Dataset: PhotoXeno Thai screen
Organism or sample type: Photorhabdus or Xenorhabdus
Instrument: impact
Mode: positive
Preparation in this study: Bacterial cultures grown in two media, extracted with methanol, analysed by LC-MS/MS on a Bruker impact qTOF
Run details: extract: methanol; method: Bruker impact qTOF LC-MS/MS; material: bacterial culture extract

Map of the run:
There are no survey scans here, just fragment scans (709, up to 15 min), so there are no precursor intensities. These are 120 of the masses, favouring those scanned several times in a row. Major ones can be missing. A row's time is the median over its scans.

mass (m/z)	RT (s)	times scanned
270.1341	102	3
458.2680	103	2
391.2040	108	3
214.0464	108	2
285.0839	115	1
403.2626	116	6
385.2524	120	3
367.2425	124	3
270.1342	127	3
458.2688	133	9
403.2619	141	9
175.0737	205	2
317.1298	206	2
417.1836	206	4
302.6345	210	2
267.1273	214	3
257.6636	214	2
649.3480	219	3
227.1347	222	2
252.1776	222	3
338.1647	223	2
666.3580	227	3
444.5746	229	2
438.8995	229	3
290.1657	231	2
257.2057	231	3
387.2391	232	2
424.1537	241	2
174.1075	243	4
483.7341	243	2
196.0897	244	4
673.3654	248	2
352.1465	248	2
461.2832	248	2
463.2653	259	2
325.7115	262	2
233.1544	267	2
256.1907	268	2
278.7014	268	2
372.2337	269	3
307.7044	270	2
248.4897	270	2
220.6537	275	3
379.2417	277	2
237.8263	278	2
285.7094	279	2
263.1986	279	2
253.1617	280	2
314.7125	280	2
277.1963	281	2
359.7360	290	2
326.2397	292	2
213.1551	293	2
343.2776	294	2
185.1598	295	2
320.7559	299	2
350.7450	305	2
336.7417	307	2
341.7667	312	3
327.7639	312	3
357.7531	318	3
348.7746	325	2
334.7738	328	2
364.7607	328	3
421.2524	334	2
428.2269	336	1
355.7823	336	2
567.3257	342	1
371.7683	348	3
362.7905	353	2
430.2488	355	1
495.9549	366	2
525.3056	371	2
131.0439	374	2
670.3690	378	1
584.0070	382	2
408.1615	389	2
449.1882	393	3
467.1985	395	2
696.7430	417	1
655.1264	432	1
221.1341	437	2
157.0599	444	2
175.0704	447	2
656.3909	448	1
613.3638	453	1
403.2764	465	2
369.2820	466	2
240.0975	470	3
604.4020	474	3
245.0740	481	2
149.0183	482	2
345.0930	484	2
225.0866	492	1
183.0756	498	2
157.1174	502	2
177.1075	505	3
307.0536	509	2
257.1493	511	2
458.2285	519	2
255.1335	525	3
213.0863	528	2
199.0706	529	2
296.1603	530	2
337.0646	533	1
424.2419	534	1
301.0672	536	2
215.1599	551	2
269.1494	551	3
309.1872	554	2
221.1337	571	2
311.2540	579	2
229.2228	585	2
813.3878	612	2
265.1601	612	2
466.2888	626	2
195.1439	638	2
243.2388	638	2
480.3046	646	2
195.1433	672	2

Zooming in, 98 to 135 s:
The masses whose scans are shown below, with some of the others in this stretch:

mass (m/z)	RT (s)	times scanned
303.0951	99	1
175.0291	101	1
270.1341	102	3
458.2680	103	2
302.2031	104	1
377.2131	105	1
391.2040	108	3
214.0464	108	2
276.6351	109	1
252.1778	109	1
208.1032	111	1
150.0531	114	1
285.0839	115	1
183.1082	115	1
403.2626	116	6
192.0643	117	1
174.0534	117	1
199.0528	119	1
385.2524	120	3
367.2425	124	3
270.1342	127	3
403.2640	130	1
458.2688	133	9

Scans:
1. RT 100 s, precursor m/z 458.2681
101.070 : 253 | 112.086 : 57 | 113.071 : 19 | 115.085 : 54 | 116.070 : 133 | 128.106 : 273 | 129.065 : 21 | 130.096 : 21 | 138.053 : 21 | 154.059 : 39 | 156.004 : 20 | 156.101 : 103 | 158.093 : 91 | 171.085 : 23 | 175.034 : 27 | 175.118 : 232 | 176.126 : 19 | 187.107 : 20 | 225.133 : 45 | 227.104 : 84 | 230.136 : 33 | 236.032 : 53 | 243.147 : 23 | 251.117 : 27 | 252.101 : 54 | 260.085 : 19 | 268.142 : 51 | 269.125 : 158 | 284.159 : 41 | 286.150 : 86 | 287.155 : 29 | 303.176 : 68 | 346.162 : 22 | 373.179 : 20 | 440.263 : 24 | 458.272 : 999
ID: C19H36N7O6+; most likely C19H35N7O6 as [M+H]+. No structure assigned. Confidence 0.97. Class: Polypeptides.
Peaks:
  101.070 C4H9N2O+
  112.086 C5H10N3+
  113.071 C5H9N2O+
  115.085 C5H11N2O+
  116.070 C5H10NO2+
  128.106 C7H14NO+
  129.065 C5H9N2O2+
  130.096 C5H12N3O+
  154.059 C6H8N3O2+
  156.004 C4H2N3O4+
  156.101 C8H14NO2+
  175.118 C6H15N4O2+
  187.107 C8H15N2O3+
  243.147 C15H19N2O+
  251.117 C16H15N2O+
  260.085 C9H14N3O6+ (loss of C10H22N4)
  284.159 C13H22N3O4+ (loss of C6H14N4O2)
  373.179 C14H25N6O6+ (loss of C5H11N)
  440.263 C19H34N7O5+ (loss of H2O)
  458.272 C19H36N7O6+ (precursor)

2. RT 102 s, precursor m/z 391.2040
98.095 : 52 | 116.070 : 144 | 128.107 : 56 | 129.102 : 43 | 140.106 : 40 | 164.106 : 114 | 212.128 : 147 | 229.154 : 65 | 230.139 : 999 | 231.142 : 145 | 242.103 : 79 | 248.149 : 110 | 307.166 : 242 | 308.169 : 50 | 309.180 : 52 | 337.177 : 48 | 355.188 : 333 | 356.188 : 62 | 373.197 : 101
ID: C17H31N2O8+; most likely C17H30N2O8 as [M+H]+. No structure assigned. Confidence 0.92. Class: Carboxylic acids and derivatives.
Peaks:
  98.095 C6H12N+
  116.070 C5H10NO2+
  128.107 C7H14NO+
  129.102 C6H13N2O+
  140.106 C8H14NO+
  164.106 C10H14NO+
  212.128 C11H18NO3+ (loss of C6H13NO5)
  229.154 C11H21N2O3+ (loss of C6H10O5)
  230.139 C11H20NO4+ (loss of C6H11NO4)
  242.103 C11H16NO5+ (loss of C6H15NO3)
  248.149 C11H22NO5+ (loss of C6H9NO3)
  307.166 C16H23N2O4+
  309.180 C16H25N2O4+
  337.177 C17H25N2O5+ (loss of 3 H2O)
  355.188 C17H27N2O6+ (loss of 2 H2O)
  373.197 C17H29N2O7+ (loss of H2O)
Ranked candidates for C17H30N2O8 [M+H]+:
  CC(C)CC(NCC(=O)C(O)C(O)C(O)CO)C(=O)N1CCCC1C(=O)O (in silico): 17%
  CCC(C)C(NCC(=O)C(O)C(O)C(O)CO)C(=O)N1CCCC1C(=O)O (in silico): 3%
  other: 80%

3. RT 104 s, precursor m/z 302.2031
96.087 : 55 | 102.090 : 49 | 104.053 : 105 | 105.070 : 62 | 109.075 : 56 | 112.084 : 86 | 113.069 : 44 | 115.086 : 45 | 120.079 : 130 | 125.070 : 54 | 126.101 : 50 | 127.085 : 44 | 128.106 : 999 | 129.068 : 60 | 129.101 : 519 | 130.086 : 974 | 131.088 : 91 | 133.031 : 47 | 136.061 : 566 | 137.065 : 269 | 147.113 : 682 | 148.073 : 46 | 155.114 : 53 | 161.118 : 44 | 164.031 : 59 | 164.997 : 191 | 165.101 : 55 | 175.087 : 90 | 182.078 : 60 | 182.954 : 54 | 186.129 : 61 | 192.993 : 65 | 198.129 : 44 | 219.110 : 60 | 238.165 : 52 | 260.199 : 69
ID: Best ion formula, uncertain: C14H28N3O4+. Confidence 0.59. Class: Carboxylic acids and derivatives.
Peaks:
  102.090 C5H12NO+
  105.070 C8H9+
  109.075 C6H9N2+ (loss of C8H19NO4)
  113.069 C5H9N2O+ (loss of C9H19NO3)
  115.086 C5H11N2O+ (loss of C9H17NO3)
  120.079 C8H10N+
  125.070 C6H9N2O+ (loss of C8H19NO3)
  126.101 C6H12N3+ (loss of C8H16O4)
  127.085 C6H11N2O+ (loss of C8H17NO3)
  128.106 C7H14NO+ (loss of C7H14N2O3)
  129.068 C10H9+
  129.101 C6H13N2O+ (loss of C8H15NO3)
  130.086 C6H12NO2+ (loss of C8H16N2O2)
  136.061 C4H10NO4+ (loss of C10H18N2)
  147.113 C6H15N2O2+ (loss of C8H13NO2)
  148.073 C9H10NO+
  165.101 C9H13N2O+

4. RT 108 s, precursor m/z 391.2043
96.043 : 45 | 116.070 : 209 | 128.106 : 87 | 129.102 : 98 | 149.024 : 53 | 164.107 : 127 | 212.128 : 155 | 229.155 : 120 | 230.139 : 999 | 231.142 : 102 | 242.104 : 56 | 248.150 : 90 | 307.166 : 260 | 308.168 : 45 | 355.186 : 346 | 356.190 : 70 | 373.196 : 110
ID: C17H31N2O8+; most likely C17H30N2O8 as [M+H]+. No structure assigned. Confidence 0.92. Class: Carboxylic acids and derivatives.
Peaks:
  96.043 C5H6NO+
  116.070 C5H10NO2+
  128.106 C7H14NO+
  129.102 C6H13N2O+
  149.024 C8H5O3+
  164.107 C10H14NO+
  212.128 C11H18NO3+ (loss of C6H13NO5)
  229.155 C11H21N2O3+ (loss of C6H10O5)
  230.139 C11H20NO4+ (loss of C6H11NO4)
  307.166 C16H23N2O4+
  355.186 C17H27N2O6+ (loss of 2 H2O)
  373.196 C17H29N2O7+ (loss of H2O)
Ranked candidates for C17H30N2O8 [M+H]+:
  CC(C)CC(NCC(=O)C(O)C(O)C(O)CO)C(=O)N1CCCC1C(=O)O (in silico): 17%
  CCC(C)C(NCC(=O)C(O)C(O)C(O)CO)C(=O)N1CCCC1C(=O)O (in silico): 3%
  other: 80%

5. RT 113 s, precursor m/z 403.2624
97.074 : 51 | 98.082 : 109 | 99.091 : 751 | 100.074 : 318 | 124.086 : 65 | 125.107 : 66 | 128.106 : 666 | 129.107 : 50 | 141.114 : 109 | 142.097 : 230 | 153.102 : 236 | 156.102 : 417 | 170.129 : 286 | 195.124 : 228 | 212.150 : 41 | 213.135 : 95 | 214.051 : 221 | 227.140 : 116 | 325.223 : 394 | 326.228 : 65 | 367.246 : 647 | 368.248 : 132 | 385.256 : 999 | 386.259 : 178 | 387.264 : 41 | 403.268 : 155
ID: Best ion formula, uncertain: C17H35N6O5+. This ion alone may not settle the call. Confidence 0.87.
Peaks:
  97.074 C5H9N2+
  99.091 C5H11N2+
  100.074 C5H10NO+
  124.086 C6H10N3+
  125.107 C7H13N2+
  128.106 C7H14NO+
  142.097 C6H12N3O+
  153.102 C8H13N2O+
  156.102 C8H14NO2+
  212.150 C9H18N5O+ (loss of C8H17NO4)
  325.223 C16H29N4O3+ (loss of CH6N2O2)
  367.246 C17H31N6O3+ (loss of 2 H2O)
  385.256 C17H33N6O4+ (loss of H2O)
  403.268 C17H35N6O5+ (precursor)

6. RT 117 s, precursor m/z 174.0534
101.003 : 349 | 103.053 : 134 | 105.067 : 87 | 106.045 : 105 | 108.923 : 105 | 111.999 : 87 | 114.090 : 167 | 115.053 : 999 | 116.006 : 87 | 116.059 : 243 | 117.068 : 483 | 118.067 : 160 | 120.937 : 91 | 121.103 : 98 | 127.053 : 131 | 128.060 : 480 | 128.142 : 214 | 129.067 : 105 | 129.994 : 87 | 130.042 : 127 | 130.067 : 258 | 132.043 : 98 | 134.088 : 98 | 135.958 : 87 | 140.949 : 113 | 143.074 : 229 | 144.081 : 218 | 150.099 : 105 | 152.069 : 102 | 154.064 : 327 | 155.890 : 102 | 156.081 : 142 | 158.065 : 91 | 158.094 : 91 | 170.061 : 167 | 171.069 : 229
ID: Best ion formula, uncertain: C10H8NO2+. Some main peaks are unassigned, so the spectrum may be mixed.

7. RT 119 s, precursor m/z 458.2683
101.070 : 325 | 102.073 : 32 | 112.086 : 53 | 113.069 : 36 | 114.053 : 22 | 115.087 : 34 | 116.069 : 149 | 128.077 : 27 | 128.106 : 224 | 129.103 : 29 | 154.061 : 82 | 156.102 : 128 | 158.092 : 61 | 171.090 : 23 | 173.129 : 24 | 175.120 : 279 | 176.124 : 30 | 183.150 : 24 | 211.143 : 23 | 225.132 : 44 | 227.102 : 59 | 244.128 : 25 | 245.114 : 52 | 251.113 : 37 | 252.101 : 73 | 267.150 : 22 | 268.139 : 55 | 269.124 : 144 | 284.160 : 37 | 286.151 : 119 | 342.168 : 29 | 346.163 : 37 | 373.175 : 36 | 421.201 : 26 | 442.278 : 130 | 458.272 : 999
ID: C19H36N7O6+; most likely C19H35N7O6 as [M+H]+. No structure assigned. Confidence 0.97. Class: Polypeptides.
Peaks:
  101.070 C4H9N2O+
  112.086 C5H10N3+
  115.087 C5H11N2O+
  128.106 C7H14NO+
  129.103 C6H13N2O+
  154.061 C6H8N3O2+
  156.102 C8H14NO2+
  158.092 C6H12N3O2+
  171.090 C11H11N2+
  173.129 C8H17N2O2+
  183.150 C10H19N2O+
  211.143 C11H19N2O2+
  251.113 C11H15N4O3+
  268.139 C11H18N5O3+ (loss of C8H18N2O3)
  458.272 C19H36N7O6+ (precursor)

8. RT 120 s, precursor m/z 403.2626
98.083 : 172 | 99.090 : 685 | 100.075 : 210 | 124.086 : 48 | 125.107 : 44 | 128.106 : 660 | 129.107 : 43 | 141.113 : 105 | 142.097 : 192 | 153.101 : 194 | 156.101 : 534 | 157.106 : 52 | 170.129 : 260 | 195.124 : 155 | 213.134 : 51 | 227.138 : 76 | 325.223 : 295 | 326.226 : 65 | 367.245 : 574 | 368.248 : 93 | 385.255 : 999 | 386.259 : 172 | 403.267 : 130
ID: Ion formula C17H35N6O5+; adduct and structure open. This ion alone may not settle the call. Confidence 0.91.
Peaks:
  99.090 C5H11N2+
  100.075 C5H10NO+
  124.086 C6H10N3+
  125.107 C7H13N2+
  128.106 C7H14NO+
  141.113 C6H13N4+
  142.097 C6H12N3O+
  153.101 C8H13N2O+
  156.101 C8H14NO2+
  170.129 C8H16N3O+
  213.134 C9H17N4O2+ (loss of C8H18N2O3)
  227.138 C11H19N2O3+ (loss of C6H16N4O2)
  325.223 C16H29N4O3+ (loss of CH6N2O2)
  367.245 C17H31N6O3+ (loss of 2 H2O)
  385.255 C17H33N6O4+ (loss of H2O)
  403.267 C17H35N6O5+ (precursor)

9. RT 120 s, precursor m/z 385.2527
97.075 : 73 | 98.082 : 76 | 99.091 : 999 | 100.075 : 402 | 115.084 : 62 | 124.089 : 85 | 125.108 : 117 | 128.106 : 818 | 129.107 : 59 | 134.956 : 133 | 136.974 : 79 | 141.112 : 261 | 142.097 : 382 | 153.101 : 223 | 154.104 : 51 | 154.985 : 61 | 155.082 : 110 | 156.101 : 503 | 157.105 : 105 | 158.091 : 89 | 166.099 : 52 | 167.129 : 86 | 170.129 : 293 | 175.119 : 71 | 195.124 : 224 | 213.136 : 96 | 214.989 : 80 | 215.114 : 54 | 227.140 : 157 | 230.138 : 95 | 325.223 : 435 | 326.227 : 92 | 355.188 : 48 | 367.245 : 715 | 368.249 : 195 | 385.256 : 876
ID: C17H33N6O4+; most likely C17H32N6O4 as [M+H]+. No structure assigned. Confidence 0.97. Class: Carboxylic acids and derivatives.
Peaks:
  97.075 C5H9N2+
  99.091 C5H11N2+
  100.075 C5H10NO+
  125.108 C7H13N2+
  128.106 C7H14NO+
  141.112 C6H13N4+
  142.097 C6H12N3O+
  153.101 C8H13N2O+
  155.082 C7H11N2O2+
  156.101 C8H14NO2+
  158.091 C6H12N3O2+
  167.129 C8H15N4+
  170.129 C8H16N3O+
  175.119 C6H15N4O2+
  195.124 C9H15N4O+ (loss of C8H18N2O3)
  230.138 C11H20NO4+ (loss of C6H13N5)
  325.223 C16H29N4O3+ (loss of CH4N2O)
  367.245 C17H31N6O3+ (loss of H2O)
  385.256 C17H33N6O4+ (precursor)

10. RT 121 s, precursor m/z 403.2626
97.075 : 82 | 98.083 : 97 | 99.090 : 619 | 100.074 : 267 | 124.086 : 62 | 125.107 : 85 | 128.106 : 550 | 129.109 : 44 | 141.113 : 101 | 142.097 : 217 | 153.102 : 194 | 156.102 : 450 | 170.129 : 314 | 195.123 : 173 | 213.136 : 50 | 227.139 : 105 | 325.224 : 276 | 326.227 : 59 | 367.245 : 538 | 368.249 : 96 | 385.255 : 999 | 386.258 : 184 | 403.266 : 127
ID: Ion formula C17H35N6O5+; adduct and structure open. This ion alone may not settle the call. Confidence 0.91.
Peaks:
  97.075 C5H9N2+
  99.090 C5H11N2+
  100.074 C5H10NO+
  124.086 C6H10N3+
  125.107 C7H13N2+
  128.106 C7H14NO+
  141.113 C6H13N4+
  142.097 C6H12N3O+
  153.102 C8H13N2O+
  156.102 C8H14NO2+
  170.129 C8H16N3O+
  213.136 C14H17N2+
  227.139 C11H19N2O3+ (loss of C6H16N4O2)
  325.224 C16H29N4O3+ (loss of CH6N2O2)
  367.245 C17H31N6O3+ (loss of 2 H2O)
  385.255 C17H33N6O4+ (loss of H2O)
  403.266 C17H35N6O5+ (precursor)

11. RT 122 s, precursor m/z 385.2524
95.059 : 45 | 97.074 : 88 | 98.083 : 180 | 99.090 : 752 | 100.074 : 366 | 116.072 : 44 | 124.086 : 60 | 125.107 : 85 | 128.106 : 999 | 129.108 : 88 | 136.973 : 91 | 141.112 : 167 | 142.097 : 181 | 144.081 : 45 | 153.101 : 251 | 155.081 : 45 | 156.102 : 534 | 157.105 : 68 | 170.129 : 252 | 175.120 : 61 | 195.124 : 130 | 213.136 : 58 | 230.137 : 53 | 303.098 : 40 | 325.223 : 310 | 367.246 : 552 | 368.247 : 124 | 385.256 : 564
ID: C17H33N6O4+; most likely C17H32N6O4 as [M+H]+. No structure assigned. Confidence 0.98. Class: Carboxylic acids and derivatives.
Peaks:
  95.059 C5H7N2+
  97.074 C5H9N2+
  99.090 C5H11N2+
  100.074 C5H10NO+
  124.086 C6H10N3+
  125.107 C7H13N2+
  128.106 C7H14NO+
  141.112 C6H13N4+
  142.097 C6H12N3O+
  144.081 C10H10N+
  153.101 C8H13N2O+
  155.081 C7H11N2O2+
  156.102 C8H14NO2+
  170.129 C8H16N3O+
  195.124 C9H15N4O+ (loss of C8H18N2O3)
  213.136 C14H17N2+
  230.137 C11H20NO4+ (loss of C6H13N5)
  325.223 C16H29N4O3+ (loss of CH4N2O)
  367.246 C17H31N6O3+ (loss of H2O)
  385.256 C17H33N6O4+ (precursor)

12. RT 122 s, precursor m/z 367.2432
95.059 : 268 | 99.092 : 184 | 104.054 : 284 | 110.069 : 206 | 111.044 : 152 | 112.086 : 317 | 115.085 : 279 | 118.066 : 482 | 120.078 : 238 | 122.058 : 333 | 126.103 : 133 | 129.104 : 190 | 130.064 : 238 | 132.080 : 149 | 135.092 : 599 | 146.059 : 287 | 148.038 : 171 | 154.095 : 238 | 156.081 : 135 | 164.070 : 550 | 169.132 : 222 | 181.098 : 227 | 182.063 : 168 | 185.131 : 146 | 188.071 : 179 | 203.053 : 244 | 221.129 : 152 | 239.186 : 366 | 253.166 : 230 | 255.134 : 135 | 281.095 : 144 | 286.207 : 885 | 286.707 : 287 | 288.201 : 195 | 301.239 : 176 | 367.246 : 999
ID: Ion formula C17H31N6O3+; adduct and structure open. This ion alone may not settle the call. Confidence 0.90.
Peaks:
  95.059 C5H7N2+
  99.092 C5H11N2+
  110.069 C5H8N3+
  111.044 C6H7O2+
  112.086 C5H10N3+
  115.085 C5H11N2O+
  118.066 C8H8N+
  120.078 C8H10N+
  122.058 C7H8NO+
  126.103 C6H12N3+
  130.064 C9H8N+
  132.080 C9H10N+
  135.092 C8H11N2+
  146.059 C9H8NO+
  148.038 C8H6NO2+
  156.081 C11H10N+
  164.070 C9H10NO2+
  169.132 C9H17N2O+ (loss of C8H14N4O2)
  188.071 C11H10NO2+
  221.129 C12H17N2O2+ (loss of C5H14N4O)
  239.186 C12H23N4O+ (loss of C5H8N2O2)
  253.166 C12H21N4O2+ (loss of C5H10N2O)
  288.201 C12H26N5O3+ (loss of C5H5N)
  367.246 C17H31N6O3+ (precursor)

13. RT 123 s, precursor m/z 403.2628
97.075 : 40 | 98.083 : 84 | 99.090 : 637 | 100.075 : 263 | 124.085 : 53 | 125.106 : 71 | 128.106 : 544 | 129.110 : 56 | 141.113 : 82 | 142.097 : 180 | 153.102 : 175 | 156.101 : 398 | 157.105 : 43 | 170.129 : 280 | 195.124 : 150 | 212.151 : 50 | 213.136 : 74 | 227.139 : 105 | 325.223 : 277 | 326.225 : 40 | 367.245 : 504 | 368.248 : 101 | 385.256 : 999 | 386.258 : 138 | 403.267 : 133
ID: Ion formula C17H35N6O5+; adduct and structure open. This ion alone may not settle the call. Confidence 0.92.
Peaks:
  97.075 C5H9N2+
  99.090 C5H11N2+
  100.075 C5H10NO+
  124.085 C6H10N3+
  125.106 C7H13N2+
  128.106 C7H14NO+
  141.113 C6H13N4+
  142.097 C6H12N3O+
  153.102 C8H13N2O+
  156.101 C8H14NO2+
  170.129 C8H16N3O+
  195.124 C9H15N4O+
  212.151 C9H18N5O+ (loss of C8H17NO4)
  325.223 C16H29N4O3+ (loss of CH6N2O2)
  367.245 C17H31N6O3+ (loss of 2 H2O)
  385.256 C17H33N6O4+ (loss of H2O)
  403.267 C17H35N6O5+ (precursor)

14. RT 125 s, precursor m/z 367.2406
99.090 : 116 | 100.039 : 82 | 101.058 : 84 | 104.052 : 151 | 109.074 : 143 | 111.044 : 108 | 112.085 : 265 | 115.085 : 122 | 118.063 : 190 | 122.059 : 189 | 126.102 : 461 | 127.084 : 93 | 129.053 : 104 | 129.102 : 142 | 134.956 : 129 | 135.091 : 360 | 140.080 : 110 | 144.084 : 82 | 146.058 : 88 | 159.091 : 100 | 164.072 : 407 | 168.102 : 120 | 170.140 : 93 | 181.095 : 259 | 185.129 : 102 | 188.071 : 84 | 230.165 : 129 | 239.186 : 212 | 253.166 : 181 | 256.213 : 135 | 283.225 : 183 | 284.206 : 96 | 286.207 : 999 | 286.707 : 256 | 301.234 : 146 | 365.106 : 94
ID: Best ion formula, uncertain: C17H31N6O3+. This ion alone may not settle the call. Confidence 0.68.
Peaks:
  99.090 C5H11N2+
  100.039 C4H6NO2+
  101.058 C5H9O2+
  109.074 C6H9N2+
  111.044 C6H7O2+
  112.085 C5H10N3+
  115.085 C5H11N2O+
  118.063 C8H8N+
  122.059 C7H8NO+
  126.102 C6H12N3+
  129.102 C6H13N2O+
  135.091 C8H11N2+
  140.080 C6H10N3O+
  146.058 C9H8NO+
  159.091 C10H11N2+
  168.102 C9H14NO2+ (loss of C8H17N5O)
  170.140 C7H16N5+ (loss of C10H15NO3)
  181.095 C9H13N2O2+ (loss of C8H18N4O)
  185.129 C9H17N2O2+ (loss of C8H14N4O)
  188.071 C11H10NO2+
  230.165 C14H20N3+ (loss of C3H11N3O3)
  239.186 C12H23N4O+ (loss of C5H8N2O2)
  253.166 C12H21N4O2+ (loss of C5H10N2O)
  256.213 C12H26N5O+ (loss of C5H5NO2)
  283.225 C13H27N6O+ (loss of C4H4O2)
  284.206 C13H26N5O2+ (loss of C4H5NO)
  301.234 C13H29N6O2+ (loss of C4H2O)

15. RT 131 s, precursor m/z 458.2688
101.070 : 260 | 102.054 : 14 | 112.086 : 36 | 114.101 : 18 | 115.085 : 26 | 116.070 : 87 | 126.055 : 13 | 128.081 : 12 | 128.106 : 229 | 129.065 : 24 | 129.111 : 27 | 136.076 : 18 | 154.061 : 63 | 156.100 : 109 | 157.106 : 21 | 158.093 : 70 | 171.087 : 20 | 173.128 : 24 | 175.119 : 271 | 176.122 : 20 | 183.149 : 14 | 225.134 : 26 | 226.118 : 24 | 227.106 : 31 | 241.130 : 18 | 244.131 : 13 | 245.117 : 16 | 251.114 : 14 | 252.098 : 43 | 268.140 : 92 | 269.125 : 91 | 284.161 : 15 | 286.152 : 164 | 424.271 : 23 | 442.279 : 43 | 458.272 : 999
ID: C19H36N7O6+; most likely C19H35N7O6 as [M+H]+. No structure assigned. Confidence 0.98. Class: Polypeptides.
Peaks:
  101.070 C4H9N2O+
  102.054 C4H8NO2+
  112.086 C5H10N3+
  114.101 C5H12N3+
  115.085 C5H11N2O+
  116.070 C5H10NO2+
  126.055 C6H8NO2+
  128.081 C5H10N3O+
  128.106 C7H14NO+
  129.065 C5H9N2O2+
  136.076 C8H10NO+
  156.100 C8H14NO2+
  171.087 C6H11N4O2+
  173.128 C8H17N2O2+
  183.149 C10H19N2O+
  226.118 C10H16N3O3+
  458.272 C19H36N7O6+ (precursor)

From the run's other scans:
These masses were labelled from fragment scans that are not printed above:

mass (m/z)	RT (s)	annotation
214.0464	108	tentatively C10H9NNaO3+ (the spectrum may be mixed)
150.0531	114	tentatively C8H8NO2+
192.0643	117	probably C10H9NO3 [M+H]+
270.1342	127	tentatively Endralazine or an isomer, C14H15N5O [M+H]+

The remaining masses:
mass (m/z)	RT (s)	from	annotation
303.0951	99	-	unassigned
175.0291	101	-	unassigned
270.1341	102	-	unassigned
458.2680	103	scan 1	probably C19H35N7O6 [M+H]+
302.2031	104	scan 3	tentatively C14H28N3O4+
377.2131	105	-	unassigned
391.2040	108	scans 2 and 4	probably C17H30N2O8 [M+H]+
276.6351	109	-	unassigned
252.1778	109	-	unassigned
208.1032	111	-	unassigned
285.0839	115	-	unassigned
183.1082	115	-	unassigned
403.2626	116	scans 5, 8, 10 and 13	tentatively C17H35N6O5+
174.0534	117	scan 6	tentatively C10H8NO2+ (the spectrum may be mixed)
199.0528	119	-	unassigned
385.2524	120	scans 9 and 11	probably C17H32N6O4 [M+H]+
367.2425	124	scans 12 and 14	probably C17H31N6O3+
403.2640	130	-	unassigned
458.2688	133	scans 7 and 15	probably C19H35N7O6 [M+H]+